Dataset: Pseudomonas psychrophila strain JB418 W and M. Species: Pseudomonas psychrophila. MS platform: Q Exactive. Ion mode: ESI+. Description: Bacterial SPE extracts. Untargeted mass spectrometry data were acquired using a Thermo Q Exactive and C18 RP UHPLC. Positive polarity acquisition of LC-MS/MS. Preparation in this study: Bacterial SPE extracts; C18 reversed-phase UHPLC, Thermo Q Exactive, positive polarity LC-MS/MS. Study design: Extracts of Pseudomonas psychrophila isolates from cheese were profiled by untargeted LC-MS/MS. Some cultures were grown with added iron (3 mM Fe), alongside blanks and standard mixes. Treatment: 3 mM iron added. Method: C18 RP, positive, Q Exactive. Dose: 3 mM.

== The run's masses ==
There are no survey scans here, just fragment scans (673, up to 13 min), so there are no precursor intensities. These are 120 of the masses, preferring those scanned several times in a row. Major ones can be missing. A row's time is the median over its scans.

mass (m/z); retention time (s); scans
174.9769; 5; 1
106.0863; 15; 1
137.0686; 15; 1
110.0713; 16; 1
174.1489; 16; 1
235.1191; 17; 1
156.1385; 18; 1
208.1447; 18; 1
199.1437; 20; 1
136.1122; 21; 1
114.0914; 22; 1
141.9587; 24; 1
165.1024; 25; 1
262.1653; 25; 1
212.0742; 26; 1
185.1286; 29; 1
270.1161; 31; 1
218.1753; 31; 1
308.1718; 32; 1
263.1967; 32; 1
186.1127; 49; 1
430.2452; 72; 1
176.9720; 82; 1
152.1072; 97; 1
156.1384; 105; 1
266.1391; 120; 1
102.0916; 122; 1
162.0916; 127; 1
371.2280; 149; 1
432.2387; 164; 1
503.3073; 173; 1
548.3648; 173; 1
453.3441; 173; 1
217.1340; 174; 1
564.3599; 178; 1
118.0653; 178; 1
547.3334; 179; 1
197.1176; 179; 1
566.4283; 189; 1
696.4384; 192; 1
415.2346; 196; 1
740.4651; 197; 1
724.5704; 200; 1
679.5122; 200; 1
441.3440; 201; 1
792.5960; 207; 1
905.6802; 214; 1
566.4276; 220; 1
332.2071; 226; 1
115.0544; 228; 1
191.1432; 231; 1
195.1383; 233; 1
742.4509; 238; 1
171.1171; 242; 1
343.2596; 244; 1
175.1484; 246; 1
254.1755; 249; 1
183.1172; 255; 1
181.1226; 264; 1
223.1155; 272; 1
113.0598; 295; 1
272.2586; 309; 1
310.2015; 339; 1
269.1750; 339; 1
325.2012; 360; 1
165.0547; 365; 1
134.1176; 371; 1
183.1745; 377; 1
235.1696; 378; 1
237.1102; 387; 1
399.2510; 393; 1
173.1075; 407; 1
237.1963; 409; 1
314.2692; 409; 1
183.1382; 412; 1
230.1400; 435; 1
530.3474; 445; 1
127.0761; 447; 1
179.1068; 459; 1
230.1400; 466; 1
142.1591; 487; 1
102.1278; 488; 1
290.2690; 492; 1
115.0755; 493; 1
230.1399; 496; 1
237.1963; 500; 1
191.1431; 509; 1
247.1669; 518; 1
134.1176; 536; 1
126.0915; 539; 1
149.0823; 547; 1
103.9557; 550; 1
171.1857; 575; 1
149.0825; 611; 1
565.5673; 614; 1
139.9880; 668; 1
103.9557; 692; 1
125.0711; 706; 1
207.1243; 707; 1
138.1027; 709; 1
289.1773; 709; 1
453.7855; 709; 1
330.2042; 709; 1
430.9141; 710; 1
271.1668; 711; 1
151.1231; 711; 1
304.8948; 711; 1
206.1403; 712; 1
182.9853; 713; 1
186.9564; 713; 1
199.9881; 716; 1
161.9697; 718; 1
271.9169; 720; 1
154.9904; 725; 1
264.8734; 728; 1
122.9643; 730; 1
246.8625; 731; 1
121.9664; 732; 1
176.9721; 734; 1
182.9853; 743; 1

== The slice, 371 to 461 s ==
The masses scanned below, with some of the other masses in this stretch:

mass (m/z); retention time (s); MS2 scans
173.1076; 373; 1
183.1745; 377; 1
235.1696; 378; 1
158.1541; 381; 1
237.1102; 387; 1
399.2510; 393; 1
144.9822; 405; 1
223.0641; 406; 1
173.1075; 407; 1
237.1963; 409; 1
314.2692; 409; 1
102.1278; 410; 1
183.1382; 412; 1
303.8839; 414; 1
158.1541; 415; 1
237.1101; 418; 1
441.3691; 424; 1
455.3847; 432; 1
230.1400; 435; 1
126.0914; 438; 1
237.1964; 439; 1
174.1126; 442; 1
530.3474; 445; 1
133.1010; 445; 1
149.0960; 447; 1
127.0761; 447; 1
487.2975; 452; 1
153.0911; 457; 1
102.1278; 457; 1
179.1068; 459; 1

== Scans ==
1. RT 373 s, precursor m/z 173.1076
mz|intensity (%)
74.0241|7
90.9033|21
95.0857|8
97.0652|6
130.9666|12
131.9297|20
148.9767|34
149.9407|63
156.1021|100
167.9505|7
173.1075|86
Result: Low-mass fragments fit 95.0857 C7H11+.

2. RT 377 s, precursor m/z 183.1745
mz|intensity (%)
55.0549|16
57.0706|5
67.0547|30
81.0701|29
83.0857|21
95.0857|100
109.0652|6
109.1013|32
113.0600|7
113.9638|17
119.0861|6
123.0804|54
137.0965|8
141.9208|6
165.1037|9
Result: Likely formula C12H22O ([M+H]+, ion C12H23O+).
Peaks: 109.1013: C8H13+ (loss of C4H10O) | 95.0857: C7H11+ (loss of C5H12O) | 83.0857: C6H11+ | 81.0701: C6H9+ | 67.0547: C5H7+ | 57.0706: C4H9+ | 55.0549: C4H7+

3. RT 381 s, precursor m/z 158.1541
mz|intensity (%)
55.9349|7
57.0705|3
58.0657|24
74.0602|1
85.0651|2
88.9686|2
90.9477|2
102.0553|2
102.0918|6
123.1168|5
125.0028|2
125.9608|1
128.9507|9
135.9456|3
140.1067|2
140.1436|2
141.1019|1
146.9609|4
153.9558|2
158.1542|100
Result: Likely formula C9H19NO ([M+H]+, ion C9H20NO+).
Peaks: 158.1542: C9H20NO+ (precursor) | 140.1436: C9H18N+ (loss of H2O) | 123.1168: C9H15+ (loss of H2O + NH3) | 102.0918: C5H12NO+ (loss of C4H8) | 85.0651: C5H9O+ (loss of C4H11N) | 74.0602: C3H8NO+ (loss of C6H12) | 58.0657: C3H8N+ | 57.0705: C4H9+
Candidates for C9H19NO [M+H]+, with the chance of each: 2,2,6,6-Tetramethyl-4-piperidinol, CC1(C)CC(O)CC(C)(C)N1, p=49% | 6-ethyl-2,2-dimethylpiperidin-4-ol, CCC1CC(O)CC(C)(C)N1, p=7% | 2,2,4,6-tetramethylpiperidin-4-ol, CC1CC(C)(O)CC(C)(C)N1, p=4% | none of these, p=40%

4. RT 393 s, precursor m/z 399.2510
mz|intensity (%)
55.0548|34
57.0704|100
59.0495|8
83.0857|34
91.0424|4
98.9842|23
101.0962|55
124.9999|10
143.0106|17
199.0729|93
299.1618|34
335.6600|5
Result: [M+H]+ of C18H39O7P: Tri(butoxyethyl)phosphate, CCCCOCCOP(=O)(OCCOCCCC)OCCOCCCC. Likely class: Organic phosphoric acids and derivatives.
Peaks: 299.1618: C12H28O6P+ (piece *OP(=O)(OCCOCCCC)OCCOCCCC) | 199.0729: C6H16O5P+ | 143.0106: C2H8O5P+ | 124.9999: C2H6O4P+ | 101.0962: C6H13O+ (piece *CCOCCCC) | 98.9842: H4O4P+ | 83.0857: C6H11+ | 59.0495: C3H7O+ | 57.0704: C4H9+ (piece *CCCC) | 55.0548: C4H7+
Candidates for C18H39O7P [M+H]+, with the chance of each: Tri(butoxyethyl)phosphate, CCCCOCCOP(=O)(OCCOCCCC)OCCOCCCC, p=97% | none of these, p=3%

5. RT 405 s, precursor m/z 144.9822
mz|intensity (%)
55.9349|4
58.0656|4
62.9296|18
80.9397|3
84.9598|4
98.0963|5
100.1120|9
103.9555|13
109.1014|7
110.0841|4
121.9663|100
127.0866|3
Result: Reads as inorganic or metal-containing ion.

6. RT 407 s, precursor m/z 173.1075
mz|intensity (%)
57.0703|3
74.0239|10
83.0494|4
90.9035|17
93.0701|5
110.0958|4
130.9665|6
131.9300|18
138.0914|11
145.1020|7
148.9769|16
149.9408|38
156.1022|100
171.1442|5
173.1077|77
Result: Unassigned.

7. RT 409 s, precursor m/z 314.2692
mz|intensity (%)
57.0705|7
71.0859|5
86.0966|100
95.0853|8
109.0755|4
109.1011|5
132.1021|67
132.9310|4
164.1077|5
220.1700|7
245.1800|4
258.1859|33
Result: Likely formula C18H35NO3 ([M+H]+, ion C18H36NO3+). Likely class: Carboxylic acids and derivatives.
Peaks: 164.1077: C10H14NO+ | 132.1021: C6H14NO2+ | 109.1011: C8H13+ | 95.0853: C7H11+ | 86.0966: C5H12N+ | 71.0859: C5H11+ | 57.0705: C4H9+

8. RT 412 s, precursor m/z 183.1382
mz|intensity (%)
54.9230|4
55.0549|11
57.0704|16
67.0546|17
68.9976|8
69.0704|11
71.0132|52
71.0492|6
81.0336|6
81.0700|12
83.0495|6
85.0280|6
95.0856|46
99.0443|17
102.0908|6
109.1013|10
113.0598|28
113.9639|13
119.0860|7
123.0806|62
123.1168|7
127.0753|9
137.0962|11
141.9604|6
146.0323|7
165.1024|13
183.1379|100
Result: Likely formula C11H18O2 ([M+H]+, ion C11H19O2+). This scan alone may not settle the call.
Peaks: 183.1379: C11H19O2+ (precursor) | 137.0962: C9H13O+ (loss of C2H6O) | 127.0753: C7H11O2+ (loss of C4H8) | 123.1168: C9H15+ (loss of C2H4O2) | 123.0806: C8H11O+ (loss of C3H8O) | 119.0860: C9H11+ | 113.0598: C6H9O2+ (loss of C5H10) | 109.1013: C8H13+ (loss of C3H6O2) | 99.0443: C5H7O2+ (loss of C6H12) | 95.0856: C7H11+ (loss of C4H8O2) | 85.0280: C4H5O2+ (loss of C7H14) | 83.0495: C5H7O+ | 81.0700: C6H9+ | 81.0336: C5H5O+ | 71.0492: C4H7O+ | 71.0132: C3H3O2+ | 69.0704: C5H9+ | 68.9976: C3HO2+ | 67.0546: C5H7+ | 57.0704: C4H9+ | 55.0549: C4H7+
Candidates for C11H18O2 [M+H]+, with the chance of each: 2-hexyl-2,3-dihydropyran-4-one, CCCCCCC1CC(=O)C=CO1, p=16% | 4-hexyl-3-hydroxycyclopent-2-en-1-one, CCCCCCC1CC(=O)C=C1O, p=4% | 3-methyl-2-pentyl-2,3-dihydropyran-4-one, CCCCCC1OC=CC(=O)C1C, p=4% | 2-methyl-2-pentyl-3H-pyran-4-one, CCCCCC1(C)CC(=O)C=CO1, p=3% | none of these, p=73%

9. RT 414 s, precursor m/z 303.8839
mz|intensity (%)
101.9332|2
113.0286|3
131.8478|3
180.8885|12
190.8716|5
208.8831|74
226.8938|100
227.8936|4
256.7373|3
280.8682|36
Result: Reads as inorganic or metal-containing ion.

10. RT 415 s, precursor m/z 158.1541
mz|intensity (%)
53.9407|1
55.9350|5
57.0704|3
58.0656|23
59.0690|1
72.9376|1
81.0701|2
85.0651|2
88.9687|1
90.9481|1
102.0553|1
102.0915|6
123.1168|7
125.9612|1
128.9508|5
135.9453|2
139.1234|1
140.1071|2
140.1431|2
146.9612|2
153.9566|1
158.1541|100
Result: Likely formula C9H19NO ([M+H]+, ion C9H20NO+).
Peaks: 158.1541: C9H20NO+ (precursor) | 140.1431: C9H18N+ (loss of H2O) | 123.1168: C9H15+ (loss of H2O + NH3) | 102.0915: C5H12NO+ (loss of C4H8) | 85.0651: C5H9O+ (loss of C4H11N) | 81.0701: C6H9+ | 58.0656: C3H8N+ | 57.0704: C4H9+
Candidates for C9H19NO [M+H]+, with the chance of each: 2,2,6,6-Tetramethyl-4-piperidinol, CC1(C)CC(O)CC(C)(C)N1, p=49% | 6-ethyl-2,2-dimethylpiperidin-4-ol, CCC1CC(O)CC(C)(C)N1, p=7% | 2,2,4,6-tetramethylpiperidin-4-ol, CC1CC(C)(O)CC(C)(C)N1, p=4% | none of these, p=40%

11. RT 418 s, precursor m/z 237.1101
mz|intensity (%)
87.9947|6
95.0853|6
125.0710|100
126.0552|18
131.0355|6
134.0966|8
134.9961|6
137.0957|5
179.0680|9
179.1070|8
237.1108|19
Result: Best ion formula, uncertain: C11H18NaO4+. The call may need more than this one scan. Some main peaks are unassigned, so the spectrum may be mixed.

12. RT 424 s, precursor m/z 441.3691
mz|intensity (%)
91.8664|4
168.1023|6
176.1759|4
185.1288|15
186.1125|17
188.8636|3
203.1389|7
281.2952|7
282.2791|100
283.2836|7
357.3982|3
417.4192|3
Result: Best ion formula, uncertain: C25H49N2O4+.
Peaks: 282.2791: C18H36NO+ | 281.2952: C18H37N2+ | 203.1389: C9H19N2O3+ | 186.1125: C9H16NO3+ | 185.1288: C9H17N2O2+ | 168.1023: C9H14NO2+

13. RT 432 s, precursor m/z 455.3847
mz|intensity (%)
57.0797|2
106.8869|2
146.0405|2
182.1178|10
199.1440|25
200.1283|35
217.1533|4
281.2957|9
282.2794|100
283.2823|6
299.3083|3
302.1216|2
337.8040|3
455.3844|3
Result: Likely formula C26H50N2O4 ([M+H]+, ion C26H51N2O4+). Likely class: Fatty Acyls.
Peaks: 455.3844: C26H51N2O4+ (precursor) | 282.2794: C18H36NO+ | 281.2957: C18H37N2+ | 200.1283: C10H18NO3+ | 199.1440: C10H19N2O2+ | 182.1178: C10H16NO2+

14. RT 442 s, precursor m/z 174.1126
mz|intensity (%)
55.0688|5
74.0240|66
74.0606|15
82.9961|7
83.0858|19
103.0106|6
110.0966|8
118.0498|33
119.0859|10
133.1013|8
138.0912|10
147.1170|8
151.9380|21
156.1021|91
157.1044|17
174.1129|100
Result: Likely formula C8H15NO3 ([M+H]+, ion C8H16NO3+).
Peaks: 174.1129: C8H16NO3+ (precursor) | 156.1021: C8H14NO2+ (loss of H2O) | 138.0912: C8H12NO+ (loss of 2 H2O) | 118.0498: C4H8NO3+ (loss of C4H8) | 110.0966: C7H12N+ (loss of CH2O2 + H2O) | 83.0858: C6H11+ (loss of C2H5NO3) | 74.0606: C3H8NO+ | 74.0240: C2H4NO2+

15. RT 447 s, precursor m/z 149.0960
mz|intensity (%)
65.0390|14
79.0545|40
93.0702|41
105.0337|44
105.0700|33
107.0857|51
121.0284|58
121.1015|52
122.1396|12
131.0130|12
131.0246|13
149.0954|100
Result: The ion is C10H13O+.
Peaks: 149.0954: C10H13O+ (precursor) | 121.1015: C9H13+ (loss of CO) | 107.0857: C8H11+ (loss of C2H2O) | 105.0700: C8H9+ (loss of C2H4O) | 105.0337: C7H5O+ (loss of C3H8) | 93.0702: C7H9+ (loss of C3H4O) | 79.0545: C6H7+ (loss of C4H6O) | 65.0390: C5H5+ (loss of C5H8O)
Candidates for C10H14O2 [M+H-H2O]+, with the chance of each: Perillic acid, C=C(C)C1CC=C(C(=O)O)CC1, p=46% | none of these, p=54%

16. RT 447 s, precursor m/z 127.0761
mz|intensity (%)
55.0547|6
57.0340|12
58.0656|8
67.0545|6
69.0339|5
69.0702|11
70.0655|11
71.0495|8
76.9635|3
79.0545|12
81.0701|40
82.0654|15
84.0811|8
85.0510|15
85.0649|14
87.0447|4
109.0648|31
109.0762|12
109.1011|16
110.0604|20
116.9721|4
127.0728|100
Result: Precursor loses H2O to 109.0648, C2H2O to 85.0649, CH2O2 to 81.0701, C2H4O2 to 67.0545. Low-mass fragments fit 109.0648 C7H9O+, 87.0447 C4H7O2+, 85.0649 C5H9O+, 82.0654 C5H8N+, 81.0701 C6H9+, 79.0545 C6H7+, 71.0495 C4H7O+, 70.0655 C4H8N+, 69.0702 C5H9+, 69.0339 C4H5O+, 67.0545 C5H7+, 58.0656 C3H8N+, 57.0340 C3H5O+, 55.0547 C4H7+. Possible markers: 70.0655 (proline immonium).

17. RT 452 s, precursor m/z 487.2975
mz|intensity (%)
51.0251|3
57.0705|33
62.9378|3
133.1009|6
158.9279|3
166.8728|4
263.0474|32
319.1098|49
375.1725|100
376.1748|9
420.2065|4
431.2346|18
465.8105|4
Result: [M+H]+ of C29H43O4P; best candidate, uncertain: CC(C)(C)c1cc2c(c(C(C)(C)C)c1)OP(=O)(O)Oc1c(cc(C(C)(C)C)cc1C(C)(C)C)C2. Likely class: Organic phosphoric acids and derivatives.
Peaks: 431.2346: C25H36O4P+ (loss of C4H8) | 375.1725: C21H28O4P+ | 319.1098: C17H20O4P+ | 263.0474: C13H12O4P+ | 133.1009: C10H13+ | 57.0705: C4H9+
Candidates for C29H43O4P [M+H]+, with the chance of each: CC(C)(C)c1cc2c(c(C(C)(C)C)c1)OP(=O)(O)Oc1c(cc(C(C)(C)C)cc1C(C)(C)C)C2, p=52% | CC(C)(C)c1ccc2c(C(C)(C)C)c1Cc1c(C(C)(C)C)ccc(c1C(C)(C)C)OP(=O)(O)O2, p=4% | COP1(=O)Oc2c(cc(C(C)(C)C)cc2C(C)(C)C)-c2cc(C(C)(C)C)cc(C(C)(C)C)c2O1, p=4% | CC(C)(C)c1cc2c(c(C(C)(C)C)c1)Cc1c(cc(C(C)(C)C)cc1C(C)(C)C)OP(=O)(O)O2, p=4% | none of these, p=36%

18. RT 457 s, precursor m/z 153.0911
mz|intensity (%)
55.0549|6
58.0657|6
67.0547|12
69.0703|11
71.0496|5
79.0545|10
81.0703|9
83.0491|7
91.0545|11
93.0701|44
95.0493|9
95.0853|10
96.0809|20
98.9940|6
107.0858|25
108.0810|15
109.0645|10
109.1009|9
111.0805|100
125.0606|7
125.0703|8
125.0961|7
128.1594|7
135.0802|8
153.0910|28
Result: The ion is C9H13O2+.
Peaks: 153.0910: C9H13O2+ (precursor) | 135.0802: C9H11O+ (loss of H2O) | 125.0961: C8H13O+ (loss of CO) | 125.0606: C7H9O2+ (loss of C2H4) | 111.0805: C7H11O+ (loss of C2H2O) | 109.1009: C8H13+ (loss of CO2) | 109.0645: C7H9O+ (loss of C2H4O) | 107.0858: C8H11+ (loss of CH2O2) | 95.0853: C7H11+ (loss of C2H2O2) | 95.0493: C6H7O+ (loss of C3H6O) | 93.0701: C7H9+ (loss of C2H4O2) | 91.0545: C7H7+ (loss of C2H6O2) | 83.0491: C5H7O+ (loss of C4H6O) | 81.0703: C6H9+ (loss of C3H4O2) | 79.0545: C6H7+ (loss of C3H6O2) | 71.0496: C4H7O+ (loss of C5H6O) | 69.0703: C5H9+ (loss of C4H4O2) | 67.0547: C5H7+ (loss of C4H6O2) | 55.0549: C4H7+ (loss of C5H6O2)
Candidates for C9H12O2 [M+H]+, with the chance of each: 2-Propenyl 2,4-hexadienoate, C=CCOC(=O)C=CC=CC, p=9% | [(2Z,4Z)-hepta-2,4,6-trienyl] acetate, C=CC=CC=CCOC(C)=O, p=3% | none of these, p=88%

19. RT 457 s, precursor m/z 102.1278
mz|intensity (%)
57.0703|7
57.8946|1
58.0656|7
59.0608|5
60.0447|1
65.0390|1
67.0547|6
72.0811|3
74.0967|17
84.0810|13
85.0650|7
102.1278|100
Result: Likely formula C6H15N ([M+H]+, ion C6H16N+). Likely class: Organonitrogen compounds.
Peaks: 102.1278: C6H16N+ (precursor) | 74.0967: C4H12N+ (loss of C2H4) | 72.0811: C4H10N+ (loss of C2H6) | 58.0656: C3H8N+ (loss of C3H8) | 57.0703: C4H9+ (loss of C2H7N)
Candidates for C6H15N [M+H]+, with the chance of each: Triethylamine, CCN(CC)CC, p=38% | N,N-dimethylbutylamine, CCCCN(C)C, p=3% | none of these, p=59%

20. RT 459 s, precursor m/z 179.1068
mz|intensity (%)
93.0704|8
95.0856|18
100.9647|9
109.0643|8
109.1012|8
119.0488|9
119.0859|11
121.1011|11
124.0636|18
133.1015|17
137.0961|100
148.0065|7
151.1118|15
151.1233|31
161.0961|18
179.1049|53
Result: Precursor loses H2O to 161.0961, CO to 151.1118, C2H2O to 137.0961, CH2O2 to 133.1015. Low-mass fragments fit 151.1118 C10H15O+, 137.0961 C9H13O+, 133.1015 C10H13+, 121.1011 C9H13+, 119.0859 C9H11+, 119.0488 C8H7O+, 109.1012 C8H13+, 95.0856 C7H11+, 93.0704 C7H9+.

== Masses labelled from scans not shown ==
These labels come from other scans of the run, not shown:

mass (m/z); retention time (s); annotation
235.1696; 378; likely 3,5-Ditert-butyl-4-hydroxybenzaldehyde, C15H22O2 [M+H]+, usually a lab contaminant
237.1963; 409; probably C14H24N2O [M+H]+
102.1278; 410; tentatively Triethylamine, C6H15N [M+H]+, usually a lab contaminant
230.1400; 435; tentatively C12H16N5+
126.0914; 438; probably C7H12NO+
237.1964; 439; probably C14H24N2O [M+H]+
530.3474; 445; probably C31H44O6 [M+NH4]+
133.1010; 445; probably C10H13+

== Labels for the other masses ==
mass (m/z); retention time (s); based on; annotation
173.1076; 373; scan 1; not assigned
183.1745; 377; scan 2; probably C12H22O [M+H]+
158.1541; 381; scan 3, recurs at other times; probably C9H19NO [M+H]+ (perhaps background, or a peak's tail)
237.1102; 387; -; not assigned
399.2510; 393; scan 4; Tri(butoxyethyl)phosphate, C18H39O7P [M+H]+, usually a lab contaminant
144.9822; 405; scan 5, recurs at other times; probably an inorganic or metal-containing ion (perhaps background, or a peak's tail)
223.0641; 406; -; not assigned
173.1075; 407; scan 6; not assigned
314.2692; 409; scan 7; probably C18H35NO3 [M+H]+
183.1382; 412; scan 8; probably C11H18O2 [M+H]+
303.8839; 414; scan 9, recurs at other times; probably an inorganic or metal-containing ion (perhaps background, or a peak's tail)
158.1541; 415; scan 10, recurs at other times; probably C9H19NO [M+H]+ (perhaps background, or a peak's tail)
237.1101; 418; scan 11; tentatively C11H18NaO4+ (the spectrum may be mixed)
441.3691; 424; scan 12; tentatively C25H49N2O4+
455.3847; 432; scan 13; probably C26H50N2O4 [M+H]+
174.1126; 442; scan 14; probably C8H15NO3 [M+H]+
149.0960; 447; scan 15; C10H13O+
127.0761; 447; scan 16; not assigned
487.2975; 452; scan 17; tentatively CC(C)(C)c1cc2c(c(C(C)(C)C)c1)OP(=O)(O)Oc1c(cc(C(C)(C)C)cc1C(C)(C)C)C2, C29H43O4P [M+H]+, usually a lab contaminant
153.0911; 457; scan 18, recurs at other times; C9H13O2+ (perhaps background, or a peak's tail)
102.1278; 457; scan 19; probably C6H15N [M+H]+
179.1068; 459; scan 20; not assigned